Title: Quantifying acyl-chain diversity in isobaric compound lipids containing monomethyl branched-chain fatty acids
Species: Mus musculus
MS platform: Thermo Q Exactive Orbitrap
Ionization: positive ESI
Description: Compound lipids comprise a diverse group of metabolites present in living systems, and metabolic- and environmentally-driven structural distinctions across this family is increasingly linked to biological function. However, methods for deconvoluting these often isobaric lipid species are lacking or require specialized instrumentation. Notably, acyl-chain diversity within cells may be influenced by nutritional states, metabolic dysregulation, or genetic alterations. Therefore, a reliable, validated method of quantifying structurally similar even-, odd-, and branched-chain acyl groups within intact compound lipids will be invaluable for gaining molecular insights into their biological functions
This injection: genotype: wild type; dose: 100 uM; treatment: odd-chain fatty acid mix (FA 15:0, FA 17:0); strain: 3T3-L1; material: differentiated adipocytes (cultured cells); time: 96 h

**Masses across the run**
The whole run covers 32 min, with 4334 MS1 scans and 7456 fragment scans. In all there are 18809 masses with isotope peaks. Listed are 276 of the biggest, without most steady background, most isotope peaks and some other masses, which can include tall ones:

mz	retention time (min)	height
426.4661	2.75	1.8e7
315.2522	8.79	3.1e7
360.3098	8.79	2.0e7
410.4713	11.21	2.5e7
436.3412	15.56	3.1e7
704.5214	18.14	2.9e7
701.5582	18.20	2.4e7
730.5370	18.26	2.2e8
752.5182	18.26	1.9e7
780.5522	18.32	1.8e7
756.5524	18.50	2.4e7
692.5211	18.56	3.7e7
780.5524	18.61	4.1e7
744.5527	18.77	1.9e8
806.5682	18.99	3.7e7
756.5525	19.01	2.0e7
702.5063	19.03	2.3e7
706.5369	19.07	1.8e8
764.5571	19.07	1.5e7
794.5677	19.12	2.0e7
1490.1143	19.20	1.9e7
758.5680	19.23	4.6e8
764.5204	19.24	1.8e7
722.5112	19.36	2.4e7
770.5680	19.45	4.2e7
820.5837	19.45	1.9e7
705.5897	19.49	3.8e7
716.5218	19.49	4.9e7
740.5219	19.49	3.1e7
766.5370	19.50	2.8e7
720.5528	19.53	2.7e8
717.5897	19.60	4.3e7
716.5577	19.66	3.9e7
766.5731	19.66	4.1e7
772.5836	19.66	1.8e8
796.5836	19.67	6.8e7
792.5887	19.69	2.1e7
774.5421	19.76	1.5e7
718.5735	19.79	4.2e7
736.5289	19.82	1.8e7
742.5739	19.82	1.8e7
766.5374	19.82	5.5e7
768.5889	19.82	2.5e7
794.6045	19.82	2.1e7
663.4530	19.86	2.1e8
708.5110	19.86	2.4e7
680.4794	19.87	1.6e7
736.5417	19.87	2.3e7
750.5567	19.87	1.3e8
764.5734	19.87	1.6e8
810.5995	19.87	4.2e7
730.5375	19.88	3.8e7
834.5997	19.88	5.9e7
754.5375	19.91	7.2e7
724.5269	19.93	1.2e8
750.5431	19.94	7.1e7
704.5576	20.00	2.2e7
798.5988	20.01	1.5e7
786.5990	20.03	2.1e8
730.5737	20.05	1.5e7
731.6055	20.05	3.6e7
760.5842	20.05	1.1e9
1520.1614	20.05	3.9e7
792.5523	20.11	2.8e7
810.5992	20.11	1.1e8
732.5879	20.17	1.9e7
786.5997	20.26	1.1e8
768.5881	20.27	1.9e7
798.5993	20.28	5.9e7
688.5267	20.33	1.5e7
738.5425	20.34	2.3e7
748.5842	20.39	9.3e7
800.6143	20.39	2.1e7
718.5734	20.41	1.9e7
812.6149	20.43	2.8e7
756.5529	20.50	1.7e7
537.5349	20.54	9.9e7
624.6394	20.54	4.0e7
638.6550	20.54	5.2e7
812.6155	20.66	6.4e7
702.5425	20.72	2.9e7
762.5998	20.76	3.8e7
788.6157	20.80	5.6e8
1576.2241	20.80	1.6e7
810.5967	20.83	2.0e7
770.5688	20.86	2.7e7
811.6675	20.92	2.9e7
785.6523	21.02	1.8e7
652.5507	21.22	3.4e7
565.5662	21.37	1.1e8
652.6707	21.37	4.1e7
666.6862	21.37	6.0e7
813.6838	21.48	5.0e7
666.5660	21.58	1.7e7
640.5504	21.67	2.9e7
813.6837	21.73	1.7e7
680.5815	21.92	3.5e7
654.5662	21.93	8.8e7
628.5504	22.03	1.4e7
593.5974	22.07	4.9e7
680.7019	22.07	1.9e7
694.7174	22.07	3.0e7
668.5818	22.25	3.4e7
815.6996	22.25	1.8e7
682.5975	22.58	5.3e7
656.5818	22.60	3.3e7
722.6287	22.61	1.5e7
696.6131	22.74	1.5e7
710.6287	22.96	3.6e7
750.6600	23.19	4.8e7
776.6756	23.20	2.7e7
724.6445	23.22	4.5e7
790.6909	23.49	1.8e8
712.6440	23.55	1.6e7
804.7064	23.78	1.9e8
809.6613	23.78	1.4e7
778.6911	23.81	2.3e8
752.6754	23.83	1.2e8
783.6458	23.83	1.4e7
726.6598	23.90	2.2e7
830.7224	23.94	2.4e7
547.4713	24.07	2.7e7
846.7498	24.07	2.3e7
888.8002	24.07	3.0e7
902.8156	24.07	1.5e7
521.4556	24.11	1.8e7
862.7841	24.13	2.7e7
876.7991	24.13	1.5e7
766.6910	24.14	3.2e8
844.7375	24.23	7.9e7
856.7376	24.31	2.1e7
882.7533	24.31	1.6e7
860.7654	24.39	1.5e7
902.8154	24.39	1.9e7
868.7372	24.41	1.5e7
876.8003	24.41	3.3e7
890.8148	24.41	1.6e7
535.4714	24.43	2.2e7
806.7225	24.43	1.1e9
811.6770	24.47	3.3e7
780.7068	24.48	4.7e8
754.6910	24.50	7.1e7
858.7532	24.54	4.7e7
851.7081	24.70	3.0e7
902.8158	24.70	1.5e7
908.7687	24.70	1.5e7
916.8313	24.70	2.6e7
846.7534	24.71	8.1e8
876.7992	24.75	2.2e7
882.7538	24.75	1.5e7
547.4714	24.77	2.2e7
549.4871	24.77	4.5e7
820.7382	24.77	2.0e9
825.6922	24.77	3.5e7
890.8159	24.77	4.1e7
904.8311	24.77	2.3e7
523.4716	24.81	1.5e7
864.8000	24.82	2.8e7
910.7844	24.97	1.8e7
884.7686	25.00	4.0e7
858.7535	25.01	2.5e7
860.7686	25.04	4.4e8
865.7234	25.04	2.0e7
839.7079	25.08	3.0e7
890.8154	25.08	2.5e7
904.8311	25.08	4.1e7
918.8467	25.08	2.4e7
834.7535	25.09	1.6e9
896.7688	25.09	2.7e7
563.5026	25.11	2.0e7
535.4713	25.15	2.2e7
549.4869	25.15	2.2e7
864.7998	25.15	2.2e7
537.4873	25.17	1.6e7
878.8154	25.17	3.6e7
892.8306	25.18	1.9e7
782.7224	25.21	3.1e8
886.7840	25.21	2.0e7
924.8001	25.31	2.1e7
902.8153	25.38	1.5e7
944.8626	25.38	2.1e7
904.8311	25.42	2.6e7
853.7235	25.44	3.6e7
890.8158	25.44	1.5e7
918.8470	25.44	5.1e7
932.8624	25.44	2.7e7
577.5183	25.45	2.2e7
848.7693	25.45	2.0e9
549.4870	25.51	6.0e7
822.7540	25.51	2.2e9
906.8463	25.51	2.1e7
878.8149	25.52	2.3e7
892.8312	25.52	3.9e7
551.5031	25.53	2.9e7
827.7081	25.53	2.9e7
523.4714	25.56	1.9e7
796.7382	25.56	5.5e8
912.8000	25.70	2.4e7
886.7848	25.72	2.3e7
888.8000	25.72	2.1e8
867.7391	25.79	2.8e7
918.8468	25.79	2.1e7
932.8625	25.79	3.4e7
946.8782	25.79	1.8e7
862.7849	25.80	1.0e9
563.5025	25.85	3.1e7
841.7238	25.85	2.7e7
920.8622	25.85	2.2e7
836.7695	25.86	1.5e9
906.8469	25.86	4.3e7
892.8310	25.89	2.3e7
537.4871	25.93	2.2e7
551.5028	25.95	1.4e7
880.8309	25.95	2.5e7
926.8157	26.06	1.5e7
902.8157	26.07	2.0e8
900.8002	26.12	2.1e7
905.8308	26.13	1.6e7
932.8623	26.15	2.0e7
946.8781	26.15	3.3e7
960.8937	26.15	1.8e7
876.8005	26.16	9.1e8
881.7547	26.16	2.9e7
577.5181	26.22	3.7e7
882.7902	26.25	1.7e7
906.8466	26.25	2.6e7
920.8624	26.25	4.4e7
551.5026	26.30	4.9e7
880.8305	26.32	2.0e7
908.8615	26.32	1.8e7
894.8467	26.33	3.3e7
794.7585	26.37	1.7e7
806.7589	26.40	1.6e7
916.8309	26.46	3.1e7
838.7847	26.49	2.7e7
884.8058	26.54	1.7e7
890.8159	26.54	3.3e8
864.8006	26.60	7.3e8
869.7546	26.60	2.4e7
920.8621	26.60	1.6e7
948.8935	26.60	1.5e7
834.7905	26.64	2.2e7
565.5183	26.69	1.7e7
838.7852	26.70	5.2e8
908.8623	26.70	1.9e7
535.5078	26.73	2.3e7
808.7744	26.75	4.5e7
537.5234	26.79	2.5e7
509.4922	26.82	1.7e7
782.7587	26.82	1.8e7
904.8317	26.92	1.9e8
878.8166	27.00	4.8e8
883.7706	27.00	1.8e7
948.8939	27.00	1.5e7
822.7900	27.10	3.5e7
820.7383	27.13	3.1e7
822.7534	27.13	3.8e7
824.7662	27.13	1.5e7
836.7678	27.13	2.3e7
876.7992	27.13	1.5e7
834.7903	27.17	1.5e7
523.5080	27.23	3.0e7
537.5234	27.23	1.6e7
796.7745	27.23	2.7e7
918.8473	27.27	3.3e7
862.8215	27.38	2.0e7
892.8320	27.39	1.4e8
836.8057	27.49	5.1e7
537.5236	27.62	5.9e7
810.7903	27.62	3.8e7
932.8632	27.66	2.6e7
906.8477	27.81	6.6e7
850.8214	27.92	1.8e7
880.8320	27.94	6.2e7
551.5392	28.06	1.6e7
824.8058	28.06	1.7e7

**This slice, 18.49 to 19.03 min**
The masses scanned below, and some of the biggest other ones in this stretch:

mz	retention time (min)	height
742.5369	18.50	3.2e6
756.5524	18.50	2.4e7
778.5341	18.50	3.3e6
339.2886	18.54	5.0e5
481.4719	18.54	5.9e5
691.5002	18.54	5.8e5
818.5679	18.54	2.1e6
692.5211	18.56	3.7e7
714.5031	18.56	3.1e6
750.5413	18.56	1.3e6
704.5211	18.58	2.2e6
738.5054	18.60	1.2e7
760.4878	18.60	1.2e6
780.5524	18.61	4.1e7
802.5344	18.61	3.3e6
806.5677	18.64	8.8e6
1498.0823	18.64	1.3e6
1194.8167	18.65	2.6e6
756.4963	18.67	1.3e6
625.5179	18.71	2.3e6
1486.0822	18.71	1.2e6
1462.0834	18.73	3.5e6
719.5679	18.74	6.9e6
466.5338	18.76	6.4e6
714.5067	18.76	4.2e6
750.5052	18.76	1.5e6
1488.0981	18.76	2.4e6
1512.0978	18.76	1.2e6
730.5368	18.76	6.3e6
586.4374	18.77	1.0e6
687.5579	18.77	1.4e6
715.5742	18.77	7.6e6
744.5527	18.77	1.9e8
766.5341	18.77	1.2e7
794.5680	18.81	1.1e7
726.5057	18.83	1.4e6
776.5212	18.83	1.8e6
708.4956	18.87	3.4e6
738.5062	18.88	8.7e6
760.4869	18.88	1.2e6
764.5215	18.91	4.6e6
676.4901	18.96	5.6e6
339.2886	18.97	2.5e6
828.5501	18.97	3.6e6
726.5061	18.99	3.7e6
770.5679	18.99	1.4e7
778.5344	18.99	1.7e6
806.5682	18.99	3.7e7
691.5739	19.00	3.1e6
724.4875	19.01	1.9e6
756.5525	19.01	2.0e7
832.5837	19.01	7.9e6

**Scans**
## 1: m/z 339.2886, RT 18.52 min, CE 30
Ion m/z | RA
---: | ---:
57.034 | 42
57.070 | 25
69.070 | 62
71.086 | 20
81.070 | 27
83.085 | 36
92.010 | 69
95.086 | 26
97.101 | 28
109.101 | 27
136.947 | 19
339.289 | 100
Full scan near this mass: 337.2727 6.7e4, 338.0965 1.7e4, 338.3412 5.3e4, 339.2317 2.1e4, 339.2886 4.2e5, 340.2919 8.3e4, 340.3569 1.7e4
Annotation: Composition C21H39O3+; not identified further. Possibly formed in the source. Estimated probability 1.00.
Peak assignments: 339.289 C21H39O3+ precursor; 109.101 C8H13+; 97.101 C7H13+; 95.086 C7H11+; 83.085 C6H11+; 81.070 C6H9+; 71.086 C5H11+; 69.070 C5H9+; 57.070 C4H9+; 57.034 C3H5O+

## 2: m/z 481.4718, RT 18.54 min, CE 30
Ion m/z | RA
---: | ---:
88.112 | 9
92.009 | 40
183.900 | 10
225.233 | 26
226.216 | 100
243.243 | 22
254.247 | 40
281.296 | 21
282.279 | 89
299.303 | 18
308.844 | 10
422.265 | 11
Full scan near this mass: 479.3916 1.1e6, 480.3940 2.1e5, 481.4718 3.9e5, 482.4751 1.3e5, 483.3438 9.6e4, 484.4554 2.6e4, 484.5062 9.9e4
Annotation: Likely formula C30H60N2O2 ([M+H]+, ion C30H61N2O2+). Estimated probability 0.95.
Possible structures for C30H60N2O2 [M+H]+ (probability): CCCCCCCCCCCCCCCC(=O)NCCNC(=O)CCCCCCCCCCC (in silico) (0.20); N-[2-(tetradecanoylamino)ethyl]tetradecanamide, CCCCCCCCCCCCCC(=O)NCCNC(=O)CCCCCCCCCCCCC (0.09); not listed (0.71)
Peak assignments: 282.279 C18H36NO+; 254.247 C16H32NO+; 243.243 C14H31N2O+; 226.216 C14H28NO+; 225.233 C14H29N2+; 88.112 C5H14N+

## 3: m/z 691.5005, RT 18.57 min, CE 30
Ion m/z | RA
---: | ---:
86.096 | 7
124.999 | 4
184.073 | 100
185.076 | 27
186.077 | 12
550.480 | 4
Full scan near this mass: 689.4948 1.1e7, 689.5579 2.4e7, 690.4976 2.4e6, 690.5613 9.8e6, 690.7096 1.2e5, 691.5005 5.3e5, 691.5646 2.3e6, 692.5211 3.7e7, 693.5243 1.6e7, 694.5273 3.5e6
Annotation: Likely formula C36H68NO8P ([M+NH4]+, ion C36H72N2O8P+). Estimated probability 0.70. The spectrum may be mixed.
Peak assignments: 184.073 C5H15NO4P+; 86.096 C5H12N+

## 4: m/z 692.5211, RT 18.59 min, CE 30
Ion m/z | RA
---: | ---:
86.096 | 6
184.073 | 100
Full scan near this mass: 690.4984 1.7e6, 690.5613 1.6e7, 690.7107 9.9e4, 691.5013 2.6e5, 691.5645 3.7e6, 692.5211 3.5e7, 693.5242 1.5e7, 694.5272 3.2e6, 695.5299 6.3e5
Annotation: Lipid PC 29:0 (C37H74NO8P, [M+H]+); chains and positions are not fixed. Estimated probability 0.98.
Peak assignments: 184.073 C5H15NO4P+; 86.096 C5H12N+

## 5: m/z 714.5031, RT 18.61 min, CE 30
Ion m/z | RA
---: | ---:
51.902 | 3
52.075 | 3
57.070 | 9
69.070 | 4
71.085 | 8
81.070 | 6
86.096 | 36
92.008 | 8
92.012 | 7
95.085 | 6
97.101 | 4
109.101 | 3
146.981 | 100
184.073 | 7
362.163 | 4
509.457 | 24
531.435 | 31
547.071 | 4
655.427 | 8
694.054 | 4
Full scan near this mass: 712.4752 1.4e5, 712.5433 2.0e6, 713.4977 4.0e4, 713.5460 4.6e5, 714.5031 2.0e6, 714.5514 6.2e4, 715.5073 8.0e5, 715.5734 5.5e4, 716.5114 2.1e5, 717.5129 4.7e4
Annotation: Appears at about the same time as scan 4, and together they fit one molecule, C37H74NO8P, as [M+H]+ there and [M+Na]+ here. The ion is then C37H74NNaO8P+.
Peak assignments: 655.427 C34H65NaO8P+ loss of C3H9N; 509.457 C32H61O4+; 146.981 C2H5NaO4P+; 95.085 C7H11+; 86.096 C5H12N+; 81.070 C6H9+; 71.085 C5H11+; 69.070 C5H9+; 57.070 C4H9+

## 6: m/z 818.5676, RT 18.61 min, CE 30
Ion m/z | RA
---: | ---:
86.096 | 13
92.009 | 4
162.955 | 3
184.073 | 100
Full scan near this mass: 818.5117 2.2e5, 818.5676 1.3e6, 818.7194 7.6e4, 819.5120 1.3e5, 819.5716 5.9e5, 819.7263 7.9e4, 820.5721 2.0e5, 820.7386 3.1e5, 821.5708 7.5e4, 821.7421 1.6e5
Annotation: Composition C47H81NO8P+; not identified further. Estimated probability 0.94. Likely class: Glycerophospholipids.
Peak assignments: 184.073 C5H15NO4P+; 86.096 C5H12N+

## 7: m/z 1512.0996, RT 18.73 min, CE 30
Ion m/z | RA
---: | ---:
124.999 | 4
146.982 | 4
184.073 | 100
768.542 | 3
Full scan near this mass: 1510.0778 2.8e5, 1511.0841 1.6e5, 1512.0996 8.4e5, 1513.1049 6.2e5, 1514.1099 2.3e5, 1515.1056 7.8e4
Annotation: Probably PC 34:3, C42H78NO8P, as [2M+H]+. This ion alone may not settle the call. Estimated probability 0.87.
Peak assignments: 184.073 C5H15NO4P+

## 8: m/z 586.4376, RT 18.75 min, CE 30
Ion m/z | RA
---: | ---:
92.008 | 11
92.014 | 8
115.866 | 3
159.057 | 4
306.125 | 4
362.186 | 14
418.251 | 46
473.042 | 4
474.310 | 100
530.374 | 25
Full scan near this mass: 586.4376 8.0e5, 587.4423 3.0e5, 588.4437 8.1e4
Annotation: Likely formula C36H60NO3P ([M+H]+, ion C36H61NO3P+).

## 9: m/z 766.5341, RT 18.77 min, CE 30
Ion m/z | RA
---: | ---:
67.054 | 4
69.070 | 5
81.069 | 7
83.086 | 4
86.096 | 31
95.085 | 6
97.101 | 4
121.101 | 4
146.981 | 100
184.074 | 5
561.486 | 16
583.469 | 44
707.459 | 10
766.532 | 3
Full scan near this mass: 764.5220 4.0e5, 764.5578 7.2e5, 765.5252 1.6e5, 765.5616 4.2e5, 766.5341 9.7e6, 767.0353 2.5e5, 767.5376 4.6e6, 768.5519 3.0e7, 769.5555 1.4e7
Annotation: Likely formula C41H78NO8P ([M+Na]+, ion C41H78NNaO8P+). Estimated probability 0.97. Likely class: Glycerophospholipids.
Peak assignments: 766.532 C41H78NNaO8P+ precursor; 707.459 C38H69NaO8P+ loss of C3H9N; 561.486 C36H65O4+; 146.981 C2H5NaO4P+; 121.101 C9H13+; 97.101 C7H13+; 95.085 C7H11+; 86.096 C5H12N+; 81.069 C6H9+; 69.070 C5H9+; 67.054 C5H7+

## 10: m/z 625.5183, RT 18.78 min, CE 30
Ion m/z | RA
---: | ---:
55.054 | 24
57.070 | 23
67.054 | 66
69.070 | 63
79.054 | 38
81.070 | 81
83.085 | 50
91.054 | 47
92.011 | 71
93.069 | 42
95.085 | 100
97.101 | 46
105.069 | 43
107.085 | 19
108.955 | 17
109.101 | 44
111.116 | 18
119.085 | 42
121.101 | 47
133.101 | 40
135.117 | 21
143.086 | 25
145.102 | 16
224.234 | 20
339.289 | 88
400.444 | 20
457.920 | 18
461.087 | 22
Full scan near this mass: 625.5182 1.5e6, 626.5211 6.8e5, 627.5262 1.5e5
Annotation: Composition C41H69O4+; not identified further. Estimated probability 0.99. Likely class: Glycerolipids.
Peak assignments: 339.289 C21H39O3+; 145.102 C11H13+; 143.086 C11H11+; 135.117 C10H15+; 133.101 C10H13+; 121.101 C9H13+; 119.085 C9H11+; 111.116 C8H15+; 109.101 C8H13+; 107.085 C8H11+; 105.069 C8H9+; 97.101 C7H13+; 95.085 C7H11+; 93.069 C7H9+; 91.054 C7H7+; 83.085 C6H11+; 81.070 C6H9+; 79.054 C6H7+; 69.070 C5H9+; 67.054 C5H7+; 57.070 C4H9+; 55.054 C4H7+

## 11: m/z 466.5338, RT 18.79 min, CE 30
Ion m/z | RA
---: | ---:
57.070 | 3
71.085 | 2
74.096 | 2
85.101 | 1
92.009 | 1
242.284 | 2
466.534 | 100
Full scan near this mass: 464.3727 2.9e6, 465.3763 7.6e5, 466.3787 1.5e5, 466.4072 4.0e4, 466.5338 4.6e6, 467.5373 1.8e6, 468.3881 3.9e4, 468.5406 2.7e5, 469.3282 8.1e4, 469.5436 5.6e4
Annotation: Composition C32H68N+; not identified further. Estimated probability 0.99. Likely class: Organonitrogen compounds.
Peak assignments: 466.534 C32H68N+ precursor; 242.284 C16H36N+; 85.101 C6H13+; 74.096 C4H12N+; 71.085 C5H11+; 57.070 C4H9+

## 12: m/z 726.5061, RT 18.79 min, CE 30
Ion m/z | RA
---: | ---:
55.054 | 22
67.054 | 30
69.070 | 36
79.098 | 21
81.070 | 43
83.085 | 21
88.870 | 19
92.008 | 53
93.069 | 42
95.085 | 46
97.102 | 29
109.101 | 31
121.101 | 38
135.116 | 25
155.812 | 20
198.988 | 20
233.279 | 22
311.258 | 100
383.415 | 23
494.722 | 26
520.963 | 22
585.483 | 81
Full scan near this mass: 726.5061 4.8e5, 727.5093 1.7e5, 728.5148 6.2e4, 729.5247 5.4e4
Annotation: Level 3: PE 35:4 | C40H72NO8P | [M+H]+. Sum composition; the individual chains are not resolved.
Peak assignments: 135.116 C10H15+; 121.101 C9H13+; 109.101 C8H13+; 97.102 C7H13+; 95.085 C7H11+; 93.069 C7H9+; 83.085 C6H11+; 81.070 C6H9+; 69.070 C5H9+; 67.054 C5H7+; 55.054 C4H7+

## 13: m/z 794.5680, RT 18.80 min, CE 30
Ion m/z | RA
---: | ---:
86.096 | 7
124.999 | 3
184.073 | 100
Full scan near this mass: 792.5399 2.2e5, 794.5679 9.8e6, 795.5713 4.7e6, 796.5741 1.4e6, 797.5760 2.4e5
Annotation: Composition C45H81NO8P+; not identified further. Estimated probability 1.00. Likely class: Glycerophospholipids.
Peak assignments: 184.073 C5H15NO4P+; 86.096 C5H12N+

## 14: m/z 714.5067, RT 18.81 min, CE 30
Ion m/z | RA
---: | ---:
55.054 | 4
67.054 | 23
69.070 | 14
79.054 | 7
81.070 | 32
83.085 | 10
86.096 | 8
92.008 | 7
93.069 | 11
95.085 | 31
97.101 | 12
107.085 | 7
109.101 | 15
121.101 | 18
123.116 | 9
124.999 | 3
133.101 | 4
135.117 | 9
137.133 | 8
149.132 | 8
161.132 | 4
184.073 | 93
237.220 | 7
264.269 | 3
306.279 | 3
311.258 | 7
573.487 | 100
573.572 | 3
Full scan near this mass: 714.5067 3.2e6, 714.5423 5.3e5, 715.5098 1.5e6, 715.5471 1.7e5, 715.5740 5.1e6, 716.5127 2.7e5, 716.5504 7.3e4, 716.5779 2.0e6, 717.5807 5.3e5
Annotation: Composition C39H73NO8P+; not identified further. Estimated probability 1.00. Likely class: Glycerophospholipids.
Peak assignments: 573.487 C37H65O4+; 311.258 C19H35O3+; 184.073 C5H15NO4P+; 149.132 C11H17+; 137.133 C10H17+; 135.117 C10H15+; 133.101 C10H13+; 123.116 C9H15+; 121.101 C9H13+; 109.101 C8H13+; 107.085 C8H11+; 97.101 C7H13+; 95.085 C7H11+; 93.069 C7H9+; 86.096 C5H12N+; 83.085 C6H11+; 81.070 C6H9+; 79.054 C6H7+; 69.070 C5H9+; 67.054 C5H7+; 55.054 C4H7+

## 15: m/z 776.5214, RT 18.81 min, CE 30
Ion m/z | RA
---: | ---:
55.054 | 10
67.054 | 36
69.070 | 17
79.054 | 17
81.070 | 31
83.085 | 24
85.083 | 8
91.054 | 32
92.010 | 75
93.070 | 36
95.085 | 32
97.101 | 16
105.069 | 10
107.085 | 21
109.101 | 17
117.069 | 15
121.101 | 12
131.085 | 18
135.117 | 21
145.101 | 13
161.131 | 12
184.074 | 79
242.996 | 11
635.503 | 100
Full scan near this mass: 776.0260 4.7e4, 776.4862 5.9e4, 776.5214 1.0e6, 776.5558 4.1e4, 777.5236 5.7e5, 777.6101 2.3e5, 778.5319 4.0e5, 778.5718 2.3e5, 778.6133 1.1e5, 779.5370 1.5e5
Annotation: Composition C44H75NO8P+; not identified further. Estimated probability 1.00. Likely class: Glycerophospholipids.
Peak assignments: 635.503 C42H67O4+; 184.074 C5H15NO4P+; 161.131 C12H17+; 145.101 C11H13+; 135.117 C10H15+; 131.085 C10H11+; 121.101 C9H13+; 117.069 C9H9+; 109.101 C8H13+; 107.085 C8H11+; 105.069 C8H9+; 97.101 C7H13+; 95.085 C7H11+; 93.070 C7H9+; 91.054 C7H7+; 83.085 C6H11+; 81.070 C6H9+; 79.054 C6H7+; 69.070 C5H9+; 67.054 C5H7+; 55.054 C4H7+

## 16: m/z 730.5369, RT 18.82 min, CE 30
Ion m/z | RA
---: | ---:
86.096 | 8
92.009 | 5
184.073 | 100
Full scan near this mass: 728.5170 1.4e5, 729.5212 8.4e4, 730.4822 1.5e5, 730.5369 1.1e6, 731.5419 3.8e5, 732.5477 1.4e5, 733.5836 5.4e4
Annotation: PC 32:2, C40H76NO8P, [M+H]+; phosphatidylcholine by its class-specific fragments.
Peak assignments: 184.073 C5H15NO4P+; 86.096 C5H12N+

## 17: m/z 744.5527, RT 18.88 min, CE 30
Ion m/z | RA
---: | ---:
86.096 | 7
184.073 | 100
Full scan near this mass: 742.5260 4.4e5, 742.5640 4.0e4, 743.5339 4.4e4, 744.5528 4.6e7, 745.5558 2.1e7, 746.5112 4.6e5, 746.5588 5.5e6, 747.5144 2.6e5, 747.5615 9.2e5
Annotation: Comes out with scan 9, and the two masses fit one molecule, C41H78NO8P, as [M+Na]+ there and [M+H]+ here. The ion is then C41H79NO8P+.
Peak assignments: 184.073 C5H15NO4P+; 86.096 C5H12N+

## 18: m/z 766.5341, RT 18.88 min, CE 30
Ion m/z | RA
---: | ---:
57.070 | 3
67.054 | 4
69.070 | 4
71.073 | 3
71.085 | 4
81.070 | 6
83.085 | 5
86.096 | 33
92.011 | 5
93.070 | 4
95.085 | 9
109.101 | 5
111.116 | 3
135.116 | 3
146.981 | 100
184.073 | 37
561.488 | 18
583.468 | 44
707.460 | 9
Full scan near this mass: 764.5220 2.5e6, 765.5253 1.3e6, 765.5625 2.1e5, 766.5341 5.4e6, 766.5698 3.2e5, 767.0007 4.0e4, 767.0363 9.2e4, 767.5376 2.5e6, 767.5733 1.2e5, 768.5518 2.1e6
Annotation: Likely formula C41H78NO8P ([M+Na]+, ion C41H78NNaO8P+). Estimated probability 0.98. Likely class: Glycerophospholipids.
Peak assignments: 707.460 C38H69NaO8P+ loss of C3H9N; 561.488 C36H65O4+; 146.981 C2H5NaO4P+; 109.101 C8H13+; 95.085 C7H11+; 93.070 C7H9+; 92.011 C3H3NNaO+; 86.096 C5H12N+; 83.085 C6H11+; 81.070 C6H9+; 69.070 C5H9+; 67.054 C5H7+

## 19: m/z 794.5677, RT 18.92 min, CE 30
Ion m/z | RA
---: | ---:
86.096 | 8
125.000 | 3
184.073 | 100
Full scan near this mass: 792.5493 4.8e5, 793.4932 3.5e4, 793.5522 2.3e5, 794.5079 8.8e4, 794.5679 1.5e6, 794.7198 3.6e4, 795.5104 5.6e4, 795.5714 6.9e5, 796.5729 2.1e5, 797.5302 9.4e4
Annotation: Composition C45H81NO8P+; not identified further. Estimated probability 1.00. Likely class: Glycerophospholipids.
Peak assignments: 184.073 C5H15NO4P+; 86.096 C5H12N+

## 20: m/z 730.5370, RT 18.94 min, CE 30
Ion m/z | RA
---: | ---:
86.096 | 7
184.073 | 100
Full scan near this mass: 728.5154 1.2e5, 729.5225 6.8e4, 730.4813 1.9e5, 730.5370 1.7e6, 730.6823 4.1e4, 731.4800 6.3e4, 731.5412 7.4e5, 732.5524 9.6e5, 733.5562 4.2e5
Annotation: Level 3: PC 32:2 | C40H76NO8P | [M+H]+.
Peak assignments: 184.073 C5H15NO4P+; 86.096 C5H12N+

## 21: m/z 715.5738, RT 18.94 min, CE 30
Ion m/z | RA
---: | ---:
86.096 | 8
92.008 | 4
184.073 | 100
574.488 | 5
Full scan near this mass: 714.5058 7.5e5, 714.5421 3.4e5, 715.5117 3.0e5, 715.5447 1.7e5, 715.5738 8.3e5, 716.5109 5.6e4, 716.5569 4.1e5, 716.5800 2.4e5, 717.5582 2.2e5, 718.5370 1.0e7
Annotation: SM 35:2;O2, C40H79N2O6P, [M+H]+; sphingomyelin by its class-specific fragments.
Peak assignments: 184.073 C5H15NO4P+; 86.096 C5H12N+

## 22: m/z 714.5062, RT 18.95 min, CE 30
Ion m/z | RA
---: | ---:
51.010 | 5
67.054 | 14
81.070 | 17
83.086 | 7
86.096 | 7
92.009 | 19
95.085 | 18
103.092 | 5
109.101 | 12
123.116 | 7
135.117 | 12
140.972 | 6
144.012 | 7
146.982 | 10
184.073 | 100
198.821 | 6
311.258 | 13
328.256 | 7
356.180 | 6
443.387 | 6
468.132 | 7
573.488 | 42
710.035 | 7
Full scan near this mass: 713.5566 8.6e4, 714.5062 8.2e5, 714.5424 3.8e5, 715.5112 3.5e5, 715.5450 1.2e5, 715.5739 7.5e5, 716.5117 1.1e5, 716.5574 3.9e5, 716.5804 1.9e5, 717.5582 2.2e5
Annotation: Composition C39H73NO8P+; not identified further. Estimated probability 0.99. Likely class: Glycerophospholipids.
Peak assignments: 573.488 C37H65O4+; 443.387 C30H51O2+; 311.258 C19H35O3+; 184.073 C5H15NO4P+; 135.117 C10H15+; 123.116 C9H15+; 109.101 C8H13+; 95.085 C7H11+; 86.096 C5H12N+; 83.086 C6H11+; 81.070 C6H9+; 67.054 C5H7+

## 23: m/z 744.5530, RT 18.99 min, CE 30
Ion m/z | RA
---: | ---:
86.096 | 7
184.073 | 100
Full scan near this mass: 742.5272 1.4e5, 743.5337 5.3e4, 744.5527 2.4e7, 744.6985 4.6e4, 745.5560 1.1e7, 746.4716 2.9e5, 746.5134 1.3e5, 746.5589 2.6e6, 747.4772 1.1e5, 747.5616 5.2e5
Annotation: This mass peaks at the same time as that of scan 9, and together they fit one molecule, C41H78NO8P, as [M+Na]+ there and [M+H]+ here. So this ion is probably C41H79NO8P+.
Peak assignments: 184.073 C5H15NO4P+; 86.096 C5H12N+

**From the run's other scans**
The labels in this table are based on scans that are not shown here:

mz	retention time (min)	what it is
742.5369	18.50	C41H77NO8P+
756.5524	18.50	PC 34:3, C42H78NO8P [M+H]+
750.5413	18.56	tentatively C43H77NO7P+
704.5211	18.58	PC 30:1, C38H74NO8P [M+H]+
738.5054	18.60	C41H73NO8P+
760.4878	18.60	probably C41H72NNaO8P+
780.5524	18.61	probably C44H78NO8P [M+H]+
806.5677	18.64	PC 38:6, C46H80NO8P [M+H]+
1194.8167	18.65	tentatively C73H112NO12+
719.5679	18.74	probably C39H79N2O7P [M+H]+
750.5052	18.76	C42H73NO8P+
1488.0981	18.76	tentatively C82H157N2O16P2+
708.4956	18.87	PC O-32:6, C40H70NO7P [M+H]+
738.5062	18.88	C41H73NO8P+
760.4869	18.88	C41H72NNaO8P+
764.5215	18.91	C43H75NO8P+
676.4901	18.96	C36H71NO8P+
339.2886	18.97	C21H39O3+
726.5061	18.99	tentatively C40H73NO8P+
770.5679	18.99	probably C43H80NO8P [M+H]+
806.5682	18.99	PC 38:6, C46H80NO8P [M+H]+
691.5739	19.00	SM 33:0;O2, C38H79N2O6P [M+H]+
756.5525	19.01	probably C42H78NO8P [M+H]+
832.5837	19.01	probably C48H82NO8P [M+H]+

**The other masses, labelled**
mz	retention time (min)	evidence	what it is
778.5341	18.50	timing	probably [M+Na]+ of the molecule that gives 756.5524 (PC 34:3)
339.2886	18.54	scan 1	C21H39O3+
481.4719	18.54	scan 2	probably C30H60N2O2 [M+H]+
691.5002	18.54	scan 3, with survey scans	probably an isotope peak of 688.4904, and not the ion that its scan alone suggests
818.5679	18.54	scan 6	C47H81NO8P+
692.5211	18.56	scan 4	PC 29:0, C37H74NO8P [M+H]+
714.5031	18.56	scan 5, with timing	probably [M+Na]+ of the molecule that gives 692.5211 (PC 29:0)
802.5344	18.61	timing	probably [M+Na]+ of the molecule that gives 780.5524 (C44H78NO8P)
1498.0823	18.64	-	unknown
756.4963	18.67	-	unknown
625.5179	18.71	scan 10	C41H69O4+
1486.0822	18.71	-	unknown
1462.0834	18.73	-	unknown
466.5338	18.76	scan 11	C32H68N+
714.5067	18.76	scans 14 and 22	C39H73NO8P+
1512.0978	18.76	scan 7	likely PC 34:3, C42H78NO8P [2M+H]+
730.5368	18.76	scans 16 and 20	PC 32:2, C40H76NO8P [M+H]+
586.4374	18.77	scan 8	probably C36H60NO3P [M+H]+
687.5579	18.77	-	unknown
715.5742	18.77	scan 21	SM 35:2;O2, C40H79N2O6P [M+H]+
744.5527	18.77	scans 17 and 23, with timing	probably [M+H]+ of the molecule that gives 766.5341 (C41H78NO8P)
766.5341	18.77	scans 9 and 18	probably C41H78NO8P [M+Na]+
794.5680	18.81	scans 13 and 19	C45H81NO8P+
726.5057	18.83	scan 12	PE 35:4, C40H72NO8P [M+H]+
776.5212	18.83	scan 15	C44H75NO8P+
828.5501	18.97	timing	probably [M+Na]+ of the molecule that gives 806.5682 (PC 38:6)
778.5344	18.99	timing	probably [M+Na]+ of the molecule that gives 756.5525 (C42H78NO8P)
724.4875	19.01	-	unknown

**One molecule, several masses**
- At 18.50 min, 2 masses probably come from one molecule, PC 34:3 (C42H78NO8P): 756.5524 [M+H]+ and 778.5341 [M+Na]+.
- At 18.56 min, 2 masses probably come from one molecule, PC 29:0 (C37H74NO8P): 692.5211 [M+H]+ and 714.5031 [M+Na]+.
- At 18.61 min, 2 masses probably come from one molecule, C44H78NO8P: 780.5524 [M+H]+ and 802.5344 [M+Na]+.
- At 18.77 min, 2 masses probably come from one molecule, C41H78NO8P: 766.5341 [M+Na]+ and 744.5527 [M+H]+.
- At 18.99 min, 2 masses probably come from one molecule, PC 38:6 (C46H80NO8P): 806.5682 [M+H]+ and 828.5501 [M+Na]+.
- At 19.01 min, 2 masses probably come from one molecule, C42H78NO8P: 756.5525 [M+H]+ and 778.5344 [M+Na]+.